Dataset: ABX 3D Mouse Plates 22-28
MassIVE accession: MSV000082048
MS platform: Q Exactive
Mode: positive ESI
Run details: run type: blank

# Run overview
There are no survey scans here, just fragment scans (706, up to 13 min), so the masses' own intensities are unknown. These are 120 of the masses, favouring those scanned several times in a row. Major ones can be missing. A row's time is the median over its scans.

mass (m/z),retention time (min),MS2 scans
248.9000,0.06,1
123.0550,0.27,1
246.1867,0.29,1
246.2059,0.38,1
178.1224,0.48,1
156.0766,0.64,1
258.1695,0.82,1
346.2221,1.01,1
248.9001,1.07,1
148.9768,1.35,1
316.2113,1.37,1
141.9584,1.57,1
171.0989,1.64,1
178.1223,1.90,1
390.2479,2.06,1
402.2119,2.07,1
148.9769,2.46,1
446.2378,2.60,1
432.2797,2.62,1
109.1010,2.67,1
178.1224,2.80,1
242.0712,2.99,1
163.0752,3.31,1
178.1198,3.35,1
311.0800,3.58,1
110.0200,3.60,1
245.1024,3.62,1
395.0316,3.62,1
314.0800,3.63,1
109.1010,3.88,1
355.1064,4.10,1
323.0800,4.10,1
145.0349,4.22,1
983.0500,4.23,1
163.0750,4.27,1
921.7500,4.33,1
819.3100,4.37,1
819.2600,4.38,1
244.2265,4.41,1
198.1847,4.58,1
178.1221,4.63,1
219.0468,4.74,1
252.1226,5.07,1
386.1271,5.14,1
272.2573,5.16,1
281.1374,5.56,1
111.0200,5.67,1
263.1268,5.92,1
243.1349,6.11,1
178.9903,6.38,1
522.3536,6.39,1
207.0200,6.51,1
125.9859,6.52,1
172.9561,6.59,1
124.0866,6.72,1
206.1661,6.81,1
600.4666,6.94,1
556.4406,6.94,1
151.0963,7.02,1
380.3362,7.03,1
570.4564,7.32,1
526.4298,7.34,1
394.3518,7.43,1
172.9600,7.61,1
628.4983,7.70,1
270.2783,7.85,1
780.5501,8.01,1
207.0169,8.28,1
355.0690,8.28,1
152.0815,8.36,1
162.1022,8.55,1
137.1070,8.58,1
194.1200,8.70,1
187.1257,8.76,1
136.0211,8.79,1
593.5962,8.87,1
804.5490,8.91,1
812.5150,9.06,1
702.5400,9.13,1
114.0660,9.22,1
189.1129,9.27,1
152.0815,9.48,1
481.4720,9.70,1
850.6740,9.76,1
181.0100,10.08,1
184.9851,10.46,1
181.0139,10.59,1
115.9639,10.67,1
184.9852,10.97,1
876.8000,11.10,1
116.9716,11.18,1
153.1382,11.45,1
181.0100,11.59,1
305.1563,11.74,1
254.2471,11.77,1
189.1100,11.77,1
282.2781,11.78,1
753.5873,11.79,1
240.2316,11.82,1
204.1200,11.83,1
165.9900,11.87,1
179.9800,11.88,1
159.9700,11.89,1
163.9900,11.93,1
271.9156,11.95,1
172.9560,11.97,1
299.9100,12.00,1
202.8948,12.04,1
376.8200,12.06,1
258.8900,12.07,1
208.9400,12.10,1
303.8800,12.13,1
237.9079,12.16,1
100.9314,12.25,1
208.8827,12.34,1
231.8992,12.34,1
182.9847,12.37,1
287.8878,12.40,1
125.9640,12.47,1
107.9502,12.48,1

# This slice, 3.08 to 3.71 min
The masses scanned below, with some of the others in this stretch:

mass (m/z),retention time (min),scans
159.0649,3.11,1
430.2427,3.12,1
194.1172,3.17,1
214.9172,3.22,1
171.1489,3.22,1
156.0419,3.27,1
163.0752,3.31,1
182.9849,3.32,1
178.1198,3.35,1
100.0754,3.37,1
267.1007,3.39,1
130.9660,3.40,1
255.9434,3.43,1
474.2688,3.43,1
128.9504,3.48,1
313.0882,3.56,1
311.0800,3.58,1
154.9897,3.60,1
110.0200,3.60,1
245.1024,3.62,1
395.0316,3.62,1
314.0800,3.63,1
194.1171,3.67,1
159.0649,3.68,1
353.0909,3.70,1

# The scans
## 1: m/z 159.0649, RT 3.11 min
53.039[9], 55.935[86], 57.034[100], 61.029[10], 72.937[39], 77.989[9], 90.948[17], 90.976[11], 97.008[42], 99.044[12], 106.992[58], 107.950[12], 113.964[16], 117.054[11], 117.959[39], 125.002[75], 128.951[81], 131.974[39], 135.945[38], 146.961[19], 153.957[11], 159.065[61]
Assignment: Tentative composition C7H11O4+. This scan alone may not settle the call. Much of the strong signal is not assigned to this ion.

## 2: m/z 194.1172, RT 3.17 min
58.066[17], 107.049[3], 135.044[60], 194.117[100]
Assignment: Tentatively (4-carboxyphenyl)methyl-trimethylazanium, C[N+](C)(C)Cc1ccc(C(=O)O)cc1 (C11H16NO2, [M]+). (p = 0.58).
Peak assignments: 58.066 = C3H8N+ (C8H8O2 lost); 107.049 = C7H7O+ (C4H9NO lost); 135.044 = C8H7O2+ (C3H9N lost); 194.117 = precursor
Ranked candidates for C11H16NO2 [M]+: 58% (4-carboxyphenyl)methyl-trimethylazanium, C[N+](C)(C)Cc1ccc(C(=O)O)cc1; 6% (3-carboxyphenyl)methyl-trimethylazanium, C[N+](C)(C)Cc1cccc(C(=O)O)c1; 36% not listed

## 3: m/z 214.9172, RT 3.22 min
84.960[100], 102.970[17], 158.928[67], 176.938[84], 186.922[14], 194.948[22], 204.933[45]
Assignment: Likely inorganic or metal-containing ion. (p = 0.80)

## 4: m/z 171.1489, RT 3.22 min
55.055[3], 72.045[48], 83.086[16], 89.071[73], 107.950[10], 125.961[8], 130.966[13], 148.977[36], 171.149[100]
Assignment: Ion C9H19N2O+, likely [M+H]+ of C9H18N2O; structure open. (p = 0.88).
Peak assignments: 55.055 = C4H7+ (C5H12N2O lost); 72.045 = C3H6NO+ (C6H13N lost); 83.086 = C6H11+ (C3H8N2O lost); 89.071 = C3H9N2O+ (C6H10 lost); 171.149 = precursor
Ranked candidates for C9H18N2O [M+H]+: 49% 3-Cyclohexyl-1,1-dimethylurea, CN(C)C(=O)NC1CCCCC1; 51% not listed

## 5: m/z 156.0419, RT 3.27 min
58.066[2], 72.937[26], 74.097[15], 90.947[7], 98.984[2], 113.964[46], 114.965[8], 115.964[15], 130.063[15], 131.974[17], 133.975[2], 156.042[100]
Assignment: Likely inorganic or metal-containing ion. This scan alone may not settle the call. (p = 0.78)

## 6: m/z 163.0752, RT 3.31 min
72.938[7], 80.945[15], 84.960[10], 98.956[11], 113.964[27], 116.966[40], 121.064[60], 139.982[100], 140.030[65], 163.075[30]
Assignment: The ion is C10H11O2+. This scan alone may not settle the call. Much of the strong signal is not assigned to this ion.

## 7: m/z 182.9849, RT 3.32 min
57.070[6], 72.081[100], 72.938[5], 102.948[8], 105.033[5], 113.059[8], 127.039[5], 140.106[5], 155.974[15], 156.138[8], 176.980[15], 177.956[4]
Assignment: Likely inorganic or metal-containing ion. This scan alone may not settle the call. (p = 0.78)

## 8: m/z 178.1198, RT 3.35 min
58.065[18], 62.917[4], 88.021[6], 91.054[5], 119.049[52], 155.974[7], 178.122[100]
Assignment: Ion C11H16NO+, likely [M+H]+ of C11H15NO; structure open. (p = 0.79).
Peak assignments: 58.065 = C3H8N+ (C8H8O lost); 91.054 = C7H7+ (C4H9NO lost); 119.049 = C8H7O+ (C3H9N lost); 178.122 = precursor

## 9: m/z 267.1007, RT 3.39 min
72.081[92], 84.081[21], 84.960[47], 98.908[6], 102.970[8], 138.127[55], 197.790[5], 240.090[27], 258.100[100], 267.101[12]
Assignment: Losses from the precursor: HCN to 240.090. Small ions: 138.127 C9H16N+, 84.081 C5H10N+, 72.081 C4H10N+. Often a marker: 84.081 (lysine or pipecolate immonium); isomers are possible. No confident formula. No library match.

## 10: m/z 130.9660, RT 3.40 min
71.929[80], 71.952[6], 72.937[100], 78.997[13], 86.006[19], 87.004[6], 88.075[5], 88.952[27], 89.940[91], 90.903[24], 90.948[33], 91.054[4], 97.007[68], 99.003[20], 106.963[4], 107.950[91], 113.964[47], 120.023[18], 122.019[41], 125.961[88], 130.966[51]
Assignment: Likely iron adduct ion: FeC2H5NO2+. (p = 0.97)

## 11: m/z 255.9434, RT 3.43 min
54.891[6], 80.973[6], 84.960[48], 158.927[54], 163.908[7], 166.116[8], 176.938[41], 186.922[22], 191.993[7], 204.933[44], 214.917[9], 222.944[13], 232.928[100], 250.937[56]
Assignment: Likely inorganic or metal-containing ion. (p = 0.80)

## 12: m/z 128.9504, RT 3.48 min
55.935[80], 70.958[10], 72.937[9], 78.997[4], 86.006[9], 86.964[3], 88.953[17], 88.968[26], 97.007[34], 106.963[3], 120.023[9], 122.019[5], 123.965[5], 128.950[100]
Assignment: Likely inorganic or metal-containing ion. (p = 0.80)

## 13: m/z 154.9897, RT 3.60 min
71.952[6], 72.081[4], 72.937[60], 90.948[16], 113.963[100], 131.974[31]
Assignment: Likely inorganic or metal-containing ion. (p = 0.80)

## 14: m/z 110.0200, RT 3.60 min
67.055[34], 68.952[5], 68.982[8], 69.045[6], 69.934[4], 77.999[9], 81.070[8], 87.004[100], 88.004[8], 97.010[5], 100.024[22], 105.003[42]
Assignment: Likely inorganic or metal-containing ion. This scan alone may not settle the call. (p = 0.89)

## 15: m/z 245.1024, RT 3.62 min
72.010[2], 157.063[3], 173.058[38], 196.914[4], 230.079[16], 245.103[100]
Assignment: Candidate ion formulas, none certain: C12H13N4O2+, score 0.17. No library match.

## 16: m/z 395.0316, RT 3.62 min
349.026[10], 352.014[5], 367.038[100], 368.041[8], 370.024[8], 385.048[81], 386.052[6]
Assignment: Losses from the precursor: CO to 367.038, CH2O2 to 349.026. No confident formula. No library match.

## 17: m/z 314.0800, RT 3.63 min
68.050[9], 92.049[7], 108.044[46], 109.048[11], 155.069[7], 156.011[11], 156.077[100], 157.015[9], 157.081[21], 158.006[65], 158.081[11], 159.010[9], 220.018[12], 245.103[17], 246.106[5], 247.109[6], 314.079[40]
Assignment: Small ions: 158.081 C7H12NO3+, 156.077 C6H10N3O2+, 108.044 C6H6NO+, 92.049 C6H6N+, 68.050 C4H6N+. No confident formula. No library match.

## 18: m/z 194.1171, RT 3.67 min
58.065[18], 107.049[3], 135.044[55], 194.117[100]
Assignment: Tentatively (4-carboxyphenyl)methyl-trimethylazanium, C[N+](C)(C)Cc1ccc(C(=O)O)cc1 (C11H16NO2, [M]+). (p = 0.58).
Peak assignments: 58.065 = C3H8N+ (C8H8O2 lost); 107.049 = C7H7O+ (C4H9NO lost); 135.044 = C8H7O2+ (C3H9N lost); 194.117 = precursor
Ranked candidates for C11H16NO2 [M]+: 58% (4-carboxyphenyl)methyl-trimethylazanium, C[N+](C)(C)Cc1ccc(C(=O)O)cc1; 6% (3-carboxyphenyl)methyl-trimethylazanium, C[N+](C)(C)Cc1cccc(C(=O)O)c1; 36% not listed

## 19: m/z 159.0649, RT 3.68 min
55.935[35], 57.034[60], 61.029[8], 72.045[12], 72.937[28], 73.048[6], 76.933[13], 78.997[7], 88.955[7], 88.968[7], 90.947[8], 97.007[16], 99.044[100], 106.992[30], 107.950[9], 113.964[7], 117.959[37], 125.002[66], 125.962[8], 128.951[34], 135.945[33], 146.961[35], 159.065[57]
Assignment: Tentative composition C7H11O4+.

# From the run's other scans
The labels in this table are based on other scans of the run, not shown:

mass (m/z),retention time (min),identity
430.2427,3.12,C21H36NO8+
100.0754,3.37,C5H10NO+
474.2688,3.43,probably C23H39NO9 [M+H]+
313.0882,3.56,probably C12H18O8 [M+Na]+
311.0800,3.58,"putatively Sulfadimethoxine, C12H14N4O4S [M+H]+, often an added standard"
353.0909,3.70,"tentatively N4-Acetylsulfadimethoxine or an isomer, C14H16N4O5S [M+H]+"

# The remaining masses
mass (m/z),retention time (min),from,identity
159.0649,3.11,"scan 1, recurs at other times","tentatively C7H11O4+ (the spectrum may be mixed) (perhaps background, or a peak's tail)"
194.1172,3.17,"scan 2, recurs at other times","tentatively (4-carboxyphenyl)methyl-trimethylazanium, C11H16NO2 [M]+, usually a lab contaminant (perhaps background, or a peak's tail)"
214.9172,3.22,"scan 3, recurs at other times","probably an inorganic or metal-containing ion (perhaps background, or a peak's tail)"
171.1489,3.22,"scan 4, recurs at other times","probably C9H18N2O [M+H]+ (perhaps background, or a peak's tail)"
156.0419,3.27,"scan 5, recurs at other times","probably an inorganic or metal-containing ion (perhaps background, or a peak's tail)"
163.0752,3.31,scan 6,probably C10H11O2+ (the spectrum may be mixed)
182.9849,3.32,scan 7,probably an inorganic or metal-containing ion
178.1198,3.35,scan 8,probably C11H15NO [M+H]+
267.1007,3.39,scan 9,unknown
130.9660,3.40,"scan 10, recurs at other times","probably an iron adduct ion (perhaps background, or a peak's tail)"
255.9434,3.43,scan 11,probably an inorganic or metal-containing ion
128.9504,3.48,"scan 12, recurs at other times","probably an inorganic or metal-containing ion (perhaps background, or a peak's tail)"
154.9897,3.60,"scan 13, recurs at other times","probably an inorganic or metal-containing ion (perhaps background, or a peak's tail)"
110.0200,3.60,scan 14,probably an inorganic or metal-containing ion
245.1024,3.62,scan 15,unknown
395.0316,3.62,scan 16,unknown
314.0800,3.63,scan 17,unknown
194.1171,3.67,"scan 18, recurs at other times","tentatively (4-carboxyphenyl)methyl-trimethylazanium, C11H16NO2 [M]+, usually a lab contaminant (perhaps background, or a peak's tail)"
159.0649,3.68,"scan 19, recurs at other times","tentatively C7H11O4+ (perhaps background, or a peak's tail)"